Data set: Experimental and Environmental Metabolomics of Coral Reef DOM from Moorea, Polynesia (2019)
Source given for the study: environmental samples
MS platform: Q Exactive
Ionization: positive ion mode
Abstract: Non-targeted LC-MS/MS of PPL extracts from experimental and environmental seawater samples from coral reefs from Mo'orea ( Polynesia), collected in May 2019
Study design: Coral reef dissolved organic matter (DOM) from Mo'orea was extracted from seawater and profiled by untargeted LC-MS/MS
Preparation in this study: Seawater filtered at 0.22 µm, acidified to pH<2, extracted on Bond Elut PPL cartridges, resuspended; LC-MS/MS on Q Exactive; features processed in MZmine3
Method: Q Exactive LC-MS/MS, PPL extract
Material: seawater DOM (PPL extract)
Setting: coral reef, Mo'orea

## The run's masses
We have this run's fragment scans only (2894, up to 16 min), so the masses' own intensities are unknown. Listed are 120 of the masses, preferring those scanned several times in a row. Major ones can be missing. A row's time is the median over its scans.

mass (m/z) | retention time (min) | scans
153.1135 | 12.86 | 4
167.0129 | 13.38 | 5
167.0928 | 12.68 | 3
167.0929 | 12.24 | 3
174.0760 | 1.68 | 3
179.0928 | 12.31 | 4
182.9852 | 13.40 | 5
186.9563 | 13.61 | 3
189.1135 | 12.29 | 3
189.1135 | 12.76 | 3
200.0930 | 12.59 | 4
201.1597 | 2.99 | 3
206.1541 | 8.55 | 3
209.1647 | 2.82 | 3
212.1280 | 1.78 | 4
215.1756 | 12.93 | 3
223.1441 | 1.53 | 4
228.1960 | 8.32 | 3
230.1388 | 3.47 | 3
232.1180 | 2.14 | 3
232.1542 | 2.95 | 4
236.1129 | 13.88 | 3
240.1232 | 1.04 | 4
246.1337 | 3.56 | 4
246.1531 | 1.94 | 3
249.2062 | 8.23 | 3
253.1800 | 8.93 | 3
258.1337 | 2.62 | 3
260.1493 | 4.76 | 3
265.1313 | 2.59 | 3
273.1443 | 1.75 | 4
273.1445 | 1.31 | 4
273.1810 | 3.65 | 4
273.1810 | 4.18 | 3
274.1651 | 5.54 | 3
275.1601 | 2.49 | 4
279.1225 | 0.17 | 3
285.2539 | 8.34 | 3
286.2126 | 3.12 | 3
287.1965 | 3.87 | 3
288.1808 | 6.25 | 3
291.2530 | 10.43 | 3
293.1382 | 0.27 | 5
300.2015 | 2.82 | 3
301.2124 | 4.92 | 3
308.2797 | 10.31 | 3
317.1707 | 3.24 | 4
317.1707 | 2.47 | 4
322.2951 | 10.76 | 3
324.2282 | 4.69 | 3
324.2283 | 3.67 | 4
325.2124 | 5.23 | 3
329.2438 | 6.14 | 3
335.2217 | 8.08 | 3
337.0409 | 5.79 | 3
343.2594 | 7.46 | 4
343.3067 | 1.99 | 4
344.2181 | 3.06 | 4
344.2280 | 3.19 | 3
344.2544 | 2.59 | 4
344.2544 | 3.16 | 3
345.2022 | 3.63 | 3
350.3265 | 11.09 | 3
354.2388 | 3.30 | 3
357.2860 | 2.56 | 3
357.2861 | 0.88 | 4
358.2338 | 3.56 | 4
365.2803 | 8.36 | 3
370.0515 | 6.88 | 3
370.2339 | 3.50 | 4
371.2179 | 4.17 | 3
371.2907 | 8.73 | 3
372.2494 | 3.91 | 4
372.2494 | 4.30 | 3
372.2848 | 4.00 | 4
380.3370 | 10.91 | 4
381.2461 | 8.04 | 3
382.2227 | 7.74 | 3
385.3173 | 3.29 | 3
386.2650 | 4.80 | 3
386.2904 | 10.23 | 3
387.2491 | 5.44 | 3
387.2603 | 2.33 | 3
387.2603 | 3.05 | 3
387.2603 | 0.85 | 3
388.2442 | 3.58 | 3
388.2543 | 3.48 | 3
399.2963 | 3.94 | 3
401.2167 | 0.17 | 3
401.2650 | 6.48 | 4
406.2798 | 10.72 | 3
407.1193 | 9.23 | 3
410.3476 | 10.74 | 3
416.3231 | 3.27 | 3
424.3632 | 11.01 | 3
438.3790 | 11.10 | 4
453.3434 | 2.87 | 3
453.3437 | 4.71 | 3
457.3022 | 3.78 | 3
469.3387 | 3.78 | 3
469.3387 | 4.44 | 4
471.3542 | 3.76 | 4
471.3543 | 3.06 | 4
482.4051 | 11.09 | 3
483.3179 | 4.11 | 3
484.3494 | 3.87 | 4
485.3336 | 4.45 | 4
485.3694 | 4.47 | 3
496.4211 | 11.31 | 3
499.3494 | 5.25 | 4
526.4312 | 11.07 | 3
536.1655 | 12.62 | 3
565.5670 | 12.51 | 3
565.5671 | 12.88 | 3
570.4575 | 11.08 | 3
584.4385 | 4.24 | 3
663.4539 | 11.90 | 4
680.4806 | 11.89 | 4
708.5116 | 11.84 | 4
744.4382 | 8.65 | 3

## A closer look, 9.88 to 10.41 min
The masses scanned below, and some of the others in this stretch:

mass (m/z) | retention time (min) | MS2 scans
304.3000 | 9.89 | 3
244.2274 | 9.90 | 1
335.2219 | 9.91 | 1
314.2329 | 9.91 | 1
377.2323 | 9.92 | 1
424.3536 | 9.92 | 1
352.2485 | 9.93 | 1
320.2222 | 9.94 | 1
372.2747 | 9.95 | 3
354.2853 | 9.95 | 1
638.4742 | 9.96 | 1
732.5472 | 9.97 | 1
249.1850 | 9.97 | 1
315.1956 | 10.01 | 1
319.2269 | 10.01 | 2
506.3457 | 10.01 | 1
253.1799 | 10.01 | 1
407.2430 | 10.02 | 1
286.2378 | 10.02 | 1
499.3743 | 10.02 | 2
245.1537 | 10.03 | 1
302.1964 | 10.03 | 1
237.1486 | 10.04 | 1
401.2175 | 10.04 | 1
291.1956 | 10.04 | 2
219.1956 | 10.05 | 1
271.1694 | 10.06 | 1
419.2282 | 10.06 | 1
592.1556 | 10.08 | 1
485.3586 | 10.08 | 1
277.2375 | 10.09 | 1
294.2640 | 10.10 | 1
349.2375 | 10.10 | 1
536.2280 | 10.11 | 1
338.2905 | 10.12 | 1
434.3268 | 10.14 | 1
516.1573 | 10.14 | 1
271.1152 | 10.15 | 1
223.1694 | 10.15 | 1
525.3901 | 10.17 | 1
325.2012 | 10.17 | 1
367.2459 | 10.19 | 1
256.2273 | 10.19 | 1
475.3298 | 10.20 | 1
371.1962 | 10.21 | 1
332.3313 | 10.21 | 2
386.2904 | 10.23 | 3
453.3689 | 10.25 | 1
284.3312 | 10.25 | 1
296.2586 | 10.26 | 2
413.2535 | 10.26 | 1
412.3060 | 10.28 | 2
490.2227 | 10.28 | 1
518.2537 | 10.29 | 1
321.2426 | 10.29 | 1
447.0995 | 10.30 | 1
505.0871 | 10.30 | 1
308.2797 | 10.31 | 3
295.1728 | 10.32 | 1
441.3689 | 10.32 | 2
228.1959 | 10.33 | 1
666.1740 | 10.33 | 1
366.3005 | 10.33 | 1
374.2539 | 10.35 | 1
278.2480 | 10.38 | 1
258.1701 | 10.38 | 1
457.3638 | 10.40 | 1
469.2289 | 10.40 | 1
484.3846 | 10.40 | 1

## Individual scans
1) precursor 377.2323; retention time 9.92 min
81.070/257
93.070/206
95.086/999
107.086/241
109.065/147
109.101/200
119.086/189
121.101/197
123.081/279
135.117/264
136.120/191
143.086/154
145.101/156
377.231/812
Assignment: The ion is C22H33O5+. (p = 1.00).
Peak formulas, by exact mass:
- 81.070 = C6H9+
- 93.070 = C7H9+
- 95.086 = C7H11+
- 107.086 = C8H11+
- 109.065 = C7H9O+
- 109.101 = C8H13+
- 119.086 = C9H11+
- 121.101 = C9H13+
- 123.081 = C8H11O+
- 135.117 = C10H15+
- 143.086 = C11H11+
- 145.101 = C11H13+
- 377.231 = C22H33O5+ (precursor)

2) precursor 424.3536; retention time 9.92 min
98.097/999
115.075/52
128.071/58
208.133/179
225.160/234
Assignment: Tentative composition C24H46N3O3+. (p = 0.59).
Peak formulas, by exact mass:
- 98.097 = C6H12N+
- 115.075 = C6H11O2+
- 208.133 = C12H18NO2+
- 225.160 = C12H21N2O2+

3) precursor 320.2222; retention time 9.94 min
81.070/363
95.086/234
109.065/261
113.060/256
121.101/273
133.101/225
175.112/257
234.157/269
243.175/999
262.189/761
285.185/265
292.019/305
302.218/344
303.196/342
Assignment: The ion is C19H30NO3+. (p = 1.00).
Peak formulas, by exact mass:
- 81.070 = C6H9+
- 95.086 = C7H11+
- 109.065 = C7H9O+
- 113.060 = C6H9O2+
- 121.101 = C9H13+
- 133.101 = C10H13+
- 175.112 = C12H15O+
- 243.175 = C17H23O+
- 285.185 = C19H25O2+
- 303.196 = C19H27O3+

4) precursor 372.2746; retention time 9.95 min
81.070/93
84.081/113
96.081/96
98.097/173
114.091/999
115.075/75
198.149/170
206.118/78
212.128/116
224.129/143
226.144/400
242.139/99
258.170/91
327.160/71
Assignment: Tentative composition C20H38NO5+. (p = 0.72).
Peak formulas, by exact mass:
- 81.070 = C6H9+
- 84.081 = C5H10N+
- 96.081 = C6H10N+
- 98.097 = C6H12N+
- 114.091 = C6H12NO+
- 115.075 = C6H11O2+
- 198.149 = C11H20NO2+
- 212.128 = C11H18NO3+
- 226.144 = C12H20NO3+
- 242.139 = C12H20NO4+
- 258.170 = C13H24NO4+

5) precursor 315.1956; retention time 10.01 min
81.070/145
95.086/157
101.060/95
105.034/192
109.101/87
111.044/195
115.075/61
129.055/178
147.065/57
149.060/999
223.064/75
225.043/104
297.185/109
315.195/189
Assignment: The ion is C20H27O3+. (p = 1.00).
Peak formulas, by exact mass:
- 81.070 = C6H9+
- 95.086 = C7H11+
- 101.060 = C5H9O2+
- 105.034 = C7H5O+
- 109.101 = C8H13+
- 111.044 = C6H7O2+
- 115.075 = C6H11O2+
- 129.055 = C6H9O3+
- 149.060 = C9H9O2+
- 297.185 = C20H25O2+
- 315.195 = C20H27O3+ (precursor)

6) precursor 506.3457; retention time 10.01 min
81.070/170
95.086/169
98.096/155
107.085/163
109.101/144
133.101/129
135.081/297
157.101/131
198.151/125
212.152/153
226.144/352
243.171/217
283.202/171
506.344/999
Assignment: The ion is C27H49NNaO6+. This ion alone may not settle the call. (p = 0.91).
Peak formulas, by exact mass:
- 81.070 = C6H9+
- 95.086 = C7H11+
- 98.096 = C6H12N+
- 107.085 = C8H11+
- 109.101 = C8H13+
- 133.101 = C10H13+
- 135.081 = C9H11O+
- 157.101 = C12H13+
- 226.144 = C12H20NO3+
- 506.344 = C27H49NNaO6+ (precursor)

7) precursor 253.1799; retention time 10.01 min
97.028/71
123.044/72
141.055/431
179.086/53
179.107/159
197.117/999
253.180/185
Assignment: Ion C15H25O3+, likely [M+H]+ of C15H24O3; structure open. (p = 0.93).
Candidates for C15H24O3 [M+H]+, with the chance of each:
- 0.09 5,7-ditert-butyl-8-oxabicyclo[3.2.1]octane-3,6-dione, CC(C)(C)C1C(=O)C2(C(C)(C)C)CC(=O)CC1O2
- 0.04 CC(C)(C)CC(=O)C=CC=CC(=O)OC(C)(C)C (in silico)
- 0.87 something else
Peak formulas, by exact mass:
- 97.028 = C5H5O2+
- 123.044 = C7H7O2+
- 141.055 = C7H9O3+
- 179.107 = C11H15O2+
- 197.117 = C11H17O3+
- 253.180 = C15H25O3+ (precursor)

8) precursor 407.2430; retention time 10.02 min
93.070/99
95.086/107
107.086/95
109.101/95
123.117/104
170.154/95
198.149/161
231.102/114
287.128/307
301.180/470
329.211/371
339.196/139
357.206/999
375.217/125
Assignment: Ion C23H35O6+, likely [M+H]+ of C23H34O6; structure open. (p = 0.90).
Peak formulas, by exact mass:
- 93.070 = C7H9+
- 95.086 = C7H11+
- 107.086 = C8H11+
- 109.101 = C8H13+
- 123.117 = C9H15+
- 231.102 = C14H15O3+
- 301.180 = C19H25O3+
- 329.211 = C21H29O3+
- 339.196 = C22H27O3+
- 357.206 = C22H29O4+
- 375.217 = C22H31O5+

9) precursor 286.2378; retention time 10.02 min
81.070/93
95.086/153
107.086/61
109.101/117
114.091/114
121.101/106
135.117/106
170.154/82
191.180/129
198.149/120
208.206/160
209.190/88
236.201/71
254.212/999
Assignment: The ion is C16H32NO3+. (p = 1.00).
Peak formulas, by exact mass:
- 81.070 = C6H9+
- 95.086 = C7H11+
- 107.086 = C8H11+
- 109.101 = C8H13+
- 114.091 = C6H12NO+
- 121.101 = C9H13+
- 135.117 = C10H15+
- 170.154 = C10H20NO+
- 191.180 = C14H23+
- 198.149 = C11H20NO2+
- 208.206 = C14H26N+
- 209.190 = C14H25O+
- 236.201 = C15H26NO+
- 254.212 = C15H28NO2+

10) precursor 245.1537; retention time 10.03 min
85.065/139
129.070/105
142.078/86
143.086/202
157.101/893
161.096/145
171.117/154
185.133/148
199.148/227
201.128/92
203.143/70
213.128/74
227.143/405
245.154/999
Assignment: The ion is C16H21O2+. (p = 1.00).
Peak formulas, by exact mass:
- 85.065 = C5H9O+
- 129.070 = C10H9+
- 143.086 = C11H11+
- 157.101 = C12H13+
- 161.096 = C11H13O+
- 171.117 = C13H15+
- 185.133 = C14H17+
- 199.148 = C15H19+
- 201.128 = C14H17O+
- 203.143 = C14H19O+
- 213.128 = C15H17O+
- 227.143 = C16H19O+
- 245.154 = C16H21O2+ (precursor)

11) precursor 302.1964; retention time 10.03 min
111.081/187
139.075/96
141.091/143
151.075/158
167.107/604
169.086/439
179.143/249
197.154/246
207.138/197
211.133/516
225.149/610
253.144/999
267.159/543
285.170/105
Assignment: The ion is C15H28NO5+. (p = 1.00).
Peak formulas, by exact mass:
- 111.081 = C7H11O+
- 139.075 = C8H11O2+
- 141.091 = C8H13O2+
- 151.075 = C9H11O2+
- 167.107 = C10H15O2+
- 169.086 = C9H13O3+
- 179.143 = C12H19O+
- 197.154 = C12H21O2+
- 207.138 = C13H19O2+
- 211.133 = C12H19O3+
- 225.149 = C13H21O3+
- 253.144 = C14H21O4+
- 267.159 = C15H23O4+
- 285.170 = C15H25O5+

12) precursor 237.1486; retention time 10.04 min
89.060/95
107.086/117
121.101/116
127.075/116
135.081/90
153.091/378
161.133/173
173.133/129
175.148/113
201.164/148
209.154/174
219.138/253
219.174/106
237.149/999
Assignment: Ion C14H21O3+, likely [M+H]+ of C14H20O3; structure open. (p = 0.70).
Peak formulas, by exact mass:
- 107.086 = C8H11+
- 121.101 = C9H13+
- 127.075 = C7H11O2+
- 135.081 = C9H11O+
- 153.091 = C9H13O2+
- 161.133 = C12H17+
- 173.133 = C13H17+
- 175.148 = C13H19+
- 209.154 = C13H21O2+
- 219.138 = C14H19O2+
- 237.149 = C14H21O3+ (precursor)

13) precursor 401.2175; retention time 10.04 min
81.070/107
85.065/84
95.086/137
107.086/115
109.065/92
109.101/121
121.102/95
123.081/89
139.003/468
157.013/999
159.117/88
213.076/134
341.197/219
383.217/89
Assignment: The ion is C20H33O8+. (p = 0.93).
Peak formulas, by exact mass:
- 81.070 = C6H9+
- 85.065 = C5H9O+
- 95.086 = C7H11+
- 107.086 = C8H11+
- 109.065 = C7H9O+
- 109.101 = C8H13+
- 121.102 = C9H13+
- 123.081 = C8H11O+
- 157.013 = C6H5O5+
- 159.117 = C12H15+
- 213.076 = C10H13O5+
- 341.197 = C18H29O6+

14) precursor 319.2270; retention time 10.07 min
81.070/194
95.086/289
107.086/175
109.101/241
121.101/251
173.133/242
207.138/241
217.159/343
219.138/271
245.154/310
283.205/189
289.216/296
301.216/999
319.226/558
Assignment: The ion is C20H31O3+. (p = 1.00).
Peak formulas, by exact mass:
- 81.070 = C6H9+
- 95.086 = C7H11+
- 107.086 = C8H11+
- 109.101 = C8H13+
- 121.101 = C9H13+
- 173.133 = C13H17+
- 207.138 = C13H19O2+
- 217.159 = C15H21O+
- 219.138 = C14H19O2+
- 245.154 = C16H21O2+
- 283.205 = C20H27O+
- 289.216 = C19H29O2+
- 301.216 = C20H29O2+
- 319.226 = C20H31O3+ (precursor)

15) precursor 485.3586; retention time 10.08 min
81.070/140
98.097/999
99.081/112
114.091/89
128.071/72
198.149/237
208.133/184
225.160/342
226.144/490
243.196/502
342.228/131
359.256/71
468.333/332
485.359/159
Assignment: The ion is C26H49N2O6+. (p = 0.98). Likely class: Fatty Acyls.
Peak formulas, by exact mass:
- 81.070 = C6H9+
- 98.097 = C6H12N+
- 99.081 = C6H11O+
- 114.091 = C6H12NO+
- 198.149 = C11H20NO2+
- 208.133 = C12H18NO2+
- 225.160 = C12H21N2O2+
- 226.144 = C12H20NO3+
- 243.196 = C14H27O3+
- 342.228 = C18H32NO5+
- 468.333 = C26H46NO6+
- 485.359 = C26H49N2O6+ (precursor)

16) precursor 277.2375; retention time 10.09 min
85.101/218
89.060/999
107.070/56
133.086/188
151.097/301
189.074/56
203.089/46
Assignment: Likely 2-[2-(2-nonoxyethoxy)ethoxy]ethanol, CCCCCCCCCOCCOCCOCCO (C15H32O4, [M+H]+). (p = 0.71). Likely class: Organooxygen compounds.
Candidates for C15H32O4 [M+H]+, with the chance of each:
- 0.71 2-[2-(2-nonoxyethoxy)ethoxy]ethanol, CCCCCCCCCOCCOCCOCCO
- 0.03 2-[2-[2-(2-methyloctoxy)ethoxy]ethoxy]ethanol, CCCCCCC(C)COCCOCCOCCO
- 0.26 something else
Peak formulas, by exact mass:
- 85.101 = C6H13+
- 107.070 = C4H11O3+
- 151.097 = C6H15O4+

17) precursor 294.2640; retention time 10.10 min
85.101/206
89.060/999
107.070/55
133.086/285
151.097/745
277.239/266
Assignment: Comes out with scan 16, and together they fit one molecule, C15H32O4, as [M+H]+ there and [M+NH4]+ here. The ion is then C15H36NO4+.
Candidates for C15H32O4 [M+NH4]+, with the chance of each:
- 0.45 2-[2-(2-nonoxyethoxy)ethoxy]ethanol, CCCCCCCCCOCCOCCOCCO
- 0.04 2-[2-[2-(7-methyloctoxy)ethoxy]ethoxy]ethanol, CC(C)CCCCCCOCCOCCOCCO
- 0.51 something else
Peak formulas, by exact mass:
- 85.101 = C6H13+
- 107.070 = C4H11O3+
- 151.097 = C6H15O4+

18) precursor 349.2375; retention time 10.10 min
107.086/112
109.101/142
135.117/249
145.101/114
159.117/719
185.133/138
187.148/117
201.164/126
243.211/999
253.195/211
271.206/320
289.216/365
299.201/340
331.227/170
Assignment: Ion C21H33O4+, likely [M+H]+ of C21H32O4; structure open. (p = 0.86).
Peak formulas, by exact mass:
- 107.086 = C8H11+
- 109.101 = C8H13+
- 135.117 = C10H15+
- 145.101 = C11H13+
- 159.117 = C12H15+
- 185.133 = C14H17+
- 187.148 = C14H19+
- 201.164 = C15H21+
- 243.211 = C18H27+
- 253.195 = C19H25+
- 271.206 = C19H27O+
- 289.216 = C19H29O2+
- 299.201 = C20H27O2+
- 331.227 = C21H31O3+

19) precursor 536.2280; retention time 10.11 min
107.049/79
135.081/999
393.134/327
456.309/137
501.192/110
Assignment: Ion C30H34NO8+, likely [M+NH4]+ of C30H30O8; structure open. (p = 0.98).
Peak formulas, by exact mass:
- 107.049 = C7H7O+
- 135.081 = C9H11O+
- 393.134 = C23H21O6+
- 501.192 = C30H29O7+

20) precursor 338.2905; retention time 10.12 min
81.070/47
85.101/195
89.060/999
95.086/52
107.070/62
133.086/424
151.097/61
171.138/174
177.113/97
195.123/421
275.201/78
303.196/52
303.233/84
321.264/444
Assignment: Ion C17H40NO5+, likely [M+NH4]+ of C17H36O5; structure open. (p = 0.96). Likely class: Organooxygen compounds.
Candidates for C17H36O5 [M+NH4]+, with the chance of each:
- 0.34 2-[2-[2-(2-nonoxyethoxy)ethoxy]ethoxy]ethanol, CCCCCCCCCOCCOCCOCCOCCO
- 0.06 2-[2-[2-[2-(7-methyloctoxy)ethoxy]ethoxy]ethoxy]ethanol, CC(C)CCCCCCOCCOCCOCCOCCO
- 0.60 something else
Peak formulas, by exact mass:
- 81.070 = C6H9+
- 85.101 = C6H13+
- 95.086 = C7H11+
- 107.070 = C4H11O3+
- 151.097 = C6H15O4+
- 171.138 = C10H19O2+
- 195.123 = C8H19O5+
- 321.264 = C17H37O5+

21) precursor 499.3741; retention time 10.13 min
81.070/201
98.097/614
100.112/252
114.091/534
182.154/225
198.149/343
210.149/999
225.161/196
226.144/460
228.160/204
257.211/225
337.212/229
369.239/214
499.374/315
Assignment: Tentative composition C27H51N2O6+. (p = 0.88).
Peak formulas, by exact mass:
- 81.070 = C6H9+
- 98.097 = C6H12N+
- 100.112 = C6H14N+
- 114.091 = C6H12NO+
- 182.154 = C11H20NO+
- 198.149 = C11H20NO2+
- 210.149 = C12H20NO2+
- 225.161 = C12H21N2O2+
- 226.144 = C12H20NO3+
- 228.160 = C12H22NO3+
- 257.211 = C15H29O3+
- 369.239 = C19H33N2O5+
- 499.374 = C27H51N2O6+ (precursor)

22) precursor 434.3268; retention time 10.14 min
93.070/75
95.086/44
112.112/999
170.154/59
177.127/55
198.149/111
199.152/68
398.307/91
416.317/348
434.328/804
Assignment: The ion is C26H44NO4+. (p = 1.00). Likely class: Steroids and steroid derivatives.
Peak formulas, by exact mass:
- 93.070 = C7H9+
- 95.086 = C7H11+
- 112.112 = C7H14N+
- 170.154 = C10H20NO+
- 177.127 = C12H17O+
- 198.149 = C11H20NO2+
- 398.307 = C26H40NO2+
- 416.317 = C26H42NO3+
- 434.328 = C26H44NO4+ (precursor)

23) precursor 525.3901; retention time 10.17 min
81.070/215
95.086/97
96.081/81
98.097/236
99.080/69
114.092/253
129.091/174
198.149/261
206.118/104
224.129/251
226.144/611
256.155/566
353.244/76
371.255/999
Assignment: The ion is C29H53N2O6+. (p = 0.90).
Peak formulas, by exact mass:
- 81.070 = C6H9+
- 95.086 = C7H11+
- 96.081 = C6H10N+
- 98.097 = C6H12N+
- 99.080 = C6H11O+
- 114.092 = C6H12NO+
- 129.091 = C7H13O2+
- 198.149 = C11H20NO2+
- 206.118 = C12H16NO2+
- 224.129 = C12H18NO3+
- 226.144 = C12H20NO3+
- 256.155 = C13H22NO4+
- 353.244 = C19H33N2O4+
- 371.255 = C19H35N2O5+

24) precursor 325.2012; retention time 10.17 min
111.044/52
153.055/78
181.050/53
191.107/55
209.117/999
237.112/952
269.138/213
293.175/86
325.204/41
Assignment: Tentative composition C18H29O5+. (p = 0.84).
Peak formulas, by exact mass:
- 111.044 = C6H7O2+
- 153.055 = C8H9O3+
- 181.050 = C9H9O4+
- 191.107 = C12H15O2+
- 209.117 = C12H17O3+
- 237.112 = C13H17O4+
- 269.138 = C14H21O5+
- 293.175 = C17H25O4+
- 325.204 = C18H29O5+ (precursor)

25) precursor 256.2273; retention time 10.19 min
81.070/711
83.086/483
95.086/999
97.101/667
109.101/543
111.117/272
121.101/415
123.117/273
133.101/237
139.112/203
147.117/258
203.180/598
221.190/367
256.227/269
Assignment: The ion is C15H30NO2+. (p = 0.99).
Peak formulas, by exact mass:
- 81.070 = C6H9+
- 83.086 = C6H11+
- 95.086 = C7H11+
- 97.101 = C7H13+
- 109.101 = C8H13+
- 111.117 = C8H15+
- 121.101 = C9H13+
- 123.117 = C9H15+
- 133.101 = C10H13+
- 139.112 = C9H15O+
- 203.180 = C15H23+
- 221.190 = C15H25O+
- 256.227 = C15H30NO2+ (precursor)

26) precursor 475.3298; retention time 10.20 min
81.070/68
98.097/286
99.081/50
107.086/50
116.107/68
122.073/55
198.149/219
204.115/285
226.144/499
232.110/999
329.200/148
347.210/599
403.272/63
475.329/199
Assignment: By mass alone: 116.107 C6H14NO+, 98.097 C6H12N+, 81.070 C6H9+. No formula scored well. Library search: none.

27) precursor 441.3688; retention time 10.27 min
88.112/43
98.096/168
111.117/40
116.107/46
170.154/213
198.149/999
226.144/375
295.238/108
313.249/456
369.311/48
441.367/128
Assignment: The ion is C25H49N2O4+. (p = 0.96).
Peak formulas, by exact mass:
- 88.112 = C5H14N+
- 98.096 = C6H12N+
- 111.117 = C8H15+
- 116.107 = C6H14NO+
- 170.154 = C10H20NO+
- 198.149 = C11H20NO2+
- 226.144 = C12H20NO3+
- 295.238 = C17H31N2O2+
- 313.249 = C17H33N2O3+
- 369.311 = C21H41N2O3+
- 441.367 = C25H49N2O4+ (precursor)

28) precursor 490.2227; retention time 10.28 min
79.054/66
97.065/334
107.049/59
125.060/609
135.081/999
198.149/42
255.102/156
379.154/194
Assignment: Ion C29H32NO6+, likely [M+NH4]+ of C29H28O6; structure open. (p = 0.95).
Peak formulas, by exact mass:
- 79.054 = C6H7+
- 97.065 = C6H9O+
- 107.049 = C7H7O+
- 125.060 = C7H9O2+
- 135.081 = C9H11O+
- 198.149 = C11H20NO2+
- 255.102 = C16H15O3+
- 379.154 = C23H23O5+

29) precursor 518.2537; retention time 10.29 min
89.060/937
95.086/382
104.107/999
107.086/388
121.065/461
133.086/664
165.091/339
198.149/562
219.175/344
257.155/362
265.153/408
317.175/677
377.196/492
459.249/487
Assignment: By mass alone: 165.091 C10H13O2+, 133.086 C6H13O3+, 121.065 C8H9O+, 107.086 C8H11+, 104.107 C5H14NO+, 95.086 C7H11+, 89.060 C4H9O2+. Often a marker: 133.086 (polyethylene glycol unit), 104.107 (choline), 89.060 (polyethylene glycol unit); isomers are possible. No formula scored well. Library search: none.

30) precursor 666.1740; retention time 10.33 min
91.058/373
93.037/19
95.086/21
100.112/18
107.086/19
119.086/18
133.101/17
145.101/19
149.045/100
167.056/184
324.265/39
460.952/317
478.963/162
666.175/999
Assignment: By mass alone: 145.101 C11H13+, 107.086 C8H11+, 95.086 C7H11+. No formula scored well. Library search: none.

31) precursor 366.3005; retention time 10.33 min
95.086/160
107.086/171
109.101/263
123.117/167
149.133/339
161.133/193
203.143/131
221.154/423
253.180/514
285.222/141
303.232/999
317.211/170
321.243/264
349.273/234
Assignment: The ion is C22H40NO3+. (p = 1.00).
Peak formulas, by exact mass:
- 95.086 = C7H11+
- 107.086 = C8H11+
- 109.101 = C8H13+
- 123.117 = C9H15+
- 149.133 = C11H17+
- 161.133 = C12H17+
- 221.154 = C14H21O2+
- 253.180 = C15H25O3+
- 285.222 = C20H29O+
- 303.232 = C20H31O2+
- 321.243 = C20H33O3+
- 349.273 = C22H37O3+

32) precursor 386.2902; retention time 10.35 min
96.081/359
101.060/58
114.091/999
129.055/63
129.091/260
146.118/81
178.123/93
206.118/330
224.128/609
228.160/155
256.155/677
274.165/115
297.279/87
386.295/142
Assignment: Ion C21H40NO5+, likely [M+H]+ of C21H39NO5; structure open. (p = 0.96). Likely class: Fatty Acyls.
Peak formulas, by exact mass:
- 96.081 = C6H10N+
- 101.060 = C5H9O2+
- 114.091 = C6H12NO+
- 129.055 = C6H9O3+
- 129.091 = C7H13O2+
- 146.118 = C7H16NO2+
- 178.123 = C11H16NO+
- 206.118 = C12H16NO2+
- 228.160 = C12H22NO3+
- 256.155 = C13H22NO4+
- 274.165 = C13H24NO5+
- 297.279 = C19H37O2+
- 386.295 = C21H40NO5+ (precursor)

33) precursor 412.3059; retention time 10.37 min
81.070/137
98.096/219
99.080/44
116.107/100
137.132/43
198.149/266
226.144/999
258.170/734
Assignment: The ion is C23H42NO5+. (p = 0.95).
Peak formulas, by exact mass:
- 81.070 = C6H9+
- 98.096 = C6H12N+
- 99.080 = C6H11O+
- 116.107 = C6H14NO+
- 137.132 = C10H17+
- 198.149 = C11H20NO2+
- 226.144 = C12H20NO3+
- 258.170 = C13H24NO4+

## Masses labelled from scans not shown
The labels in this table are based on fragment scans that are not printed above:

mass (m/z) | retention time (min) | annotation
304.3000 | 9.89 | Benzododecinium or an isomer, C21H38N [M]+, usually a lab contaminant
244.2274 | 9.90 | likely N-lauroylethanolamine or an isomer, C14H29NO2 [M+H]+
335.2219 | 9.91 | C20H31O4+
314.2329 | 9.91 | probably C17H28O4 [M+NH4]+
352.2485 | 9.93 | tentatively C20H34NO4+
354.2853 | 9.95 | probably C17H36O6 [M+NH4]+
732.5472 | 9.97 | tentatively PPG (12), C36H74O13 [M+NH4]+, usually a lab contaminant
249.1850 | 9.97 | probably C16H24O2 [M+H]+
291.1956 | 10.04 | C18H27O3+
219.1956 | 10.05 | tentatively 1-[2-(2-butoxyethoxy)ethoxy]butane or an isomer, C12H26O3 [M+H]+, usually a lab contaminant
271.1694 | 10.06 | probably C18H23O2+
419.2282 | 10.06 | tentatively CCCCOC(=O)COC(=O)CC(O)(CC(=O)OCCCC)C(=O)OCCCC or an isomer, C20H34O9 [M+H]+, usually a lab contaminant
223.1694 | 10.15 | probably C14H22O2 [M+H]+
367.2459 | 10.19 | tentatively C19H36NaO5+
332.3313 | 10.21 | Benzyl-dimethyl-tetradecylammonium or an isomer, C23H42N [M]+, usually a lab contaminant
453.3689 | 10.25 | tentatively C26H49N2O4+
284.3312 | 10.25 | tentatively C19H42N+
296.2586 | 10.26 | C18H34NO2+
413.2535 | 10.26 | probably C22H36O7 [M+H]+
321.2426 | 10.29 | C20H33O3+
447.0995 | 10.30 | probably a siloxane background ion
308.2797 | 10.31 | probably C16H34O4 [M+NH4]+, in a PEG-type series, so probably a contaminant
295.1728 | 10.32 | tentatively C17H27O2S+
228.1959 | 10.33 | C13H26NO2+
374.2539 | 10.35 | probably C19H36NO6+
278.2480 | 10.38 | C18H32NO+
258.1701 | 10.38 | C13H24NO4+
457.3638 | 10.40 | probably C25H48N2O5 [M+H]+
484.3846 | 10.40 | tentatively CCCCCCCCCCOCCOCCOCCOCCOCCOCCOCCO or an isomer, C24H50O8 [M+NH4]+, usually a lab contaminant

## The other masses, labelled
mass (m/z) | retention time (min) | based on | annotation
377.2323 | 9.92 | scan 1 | C22H33O5+
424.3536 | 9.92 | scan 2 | tentatively C24H46N3O3+
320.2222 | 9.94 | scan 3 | C19H30NO3+
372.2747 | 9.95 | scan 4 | tentatively C20H38NO5+
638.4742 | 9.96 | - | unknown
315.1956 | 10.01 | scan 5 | C20H27O3+
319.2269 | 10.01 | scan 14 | C20H31O3+
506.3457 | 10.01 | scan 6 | probably C27H49NNaO6+
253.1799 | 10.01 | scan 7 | probably C15H24O3 [M+H]+
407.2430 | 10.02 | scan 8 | probably C23H34O6 [M+H]+
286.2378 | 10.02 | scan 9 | C16H32NO3+
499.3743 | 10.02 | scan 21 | tentatively C27H51N2O6+
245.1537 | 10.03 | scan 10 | C16H21O2+
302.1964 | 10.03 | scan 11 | C15H28NO5+
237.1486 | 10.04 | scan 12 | probably C14H20O3 [M+H]+
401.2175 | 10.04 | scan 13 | C20H33O8+
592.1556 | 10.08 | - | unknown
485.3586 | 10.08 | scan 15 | C26H49N2O6+
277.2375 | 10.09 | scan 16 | likely 2-[2-(2-nonoxyethoxy)ethoxy]ethanol, C15H32O4 [M+H]+, usually a lab contaminant
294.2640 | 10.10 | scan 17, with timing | probably [M+NH4]+ of the molecule that gives 277.2375 (likely 2-[2-(2-nonoxyethoxy)ethoxy]ethanol), usually a lab contaminant
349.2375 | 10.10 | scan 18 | probably C21H32O4 [M+H]+
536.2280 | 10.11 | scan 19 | probably C30H30O8 [M+NH4]+
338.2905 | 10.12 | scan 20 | probably C17H36O5 [M+NH4]+
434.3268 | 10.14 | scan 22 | C26H44NO4+
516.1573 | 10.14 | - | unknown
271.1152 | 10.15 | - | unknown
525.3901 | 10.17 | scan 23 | C29H53N2O6+
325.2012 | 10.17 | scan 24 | tentatively C18H29O5+
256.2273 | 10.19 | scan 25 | C15H30NO2+
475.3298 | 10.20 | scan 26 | unknown
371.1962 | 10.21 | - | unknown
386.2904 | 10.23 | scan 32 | probably C21H39NO5 [M+H]+
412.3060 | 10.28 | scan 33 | C23H42NO5+
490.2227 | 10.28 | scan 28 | probably C29H28O6 [M+NH4]+
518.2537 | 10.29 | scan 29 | unknown
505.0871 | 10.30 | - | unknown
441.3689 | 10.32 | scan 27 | C25H49N2O4+
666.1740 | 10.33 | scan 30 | unknown
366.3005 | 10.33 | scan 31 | C22H40NO3+
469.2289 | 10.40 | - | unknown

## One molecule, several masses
- At 10.09 min, 2 masses probably come from one molecule, likely 2-[2-(2-nonoxyethoxy)ethoxy]ethanol (C15H32O4), usually a lab contaminant: 277.2375 [M+H]+ and 294.2640 [M+NH4]+.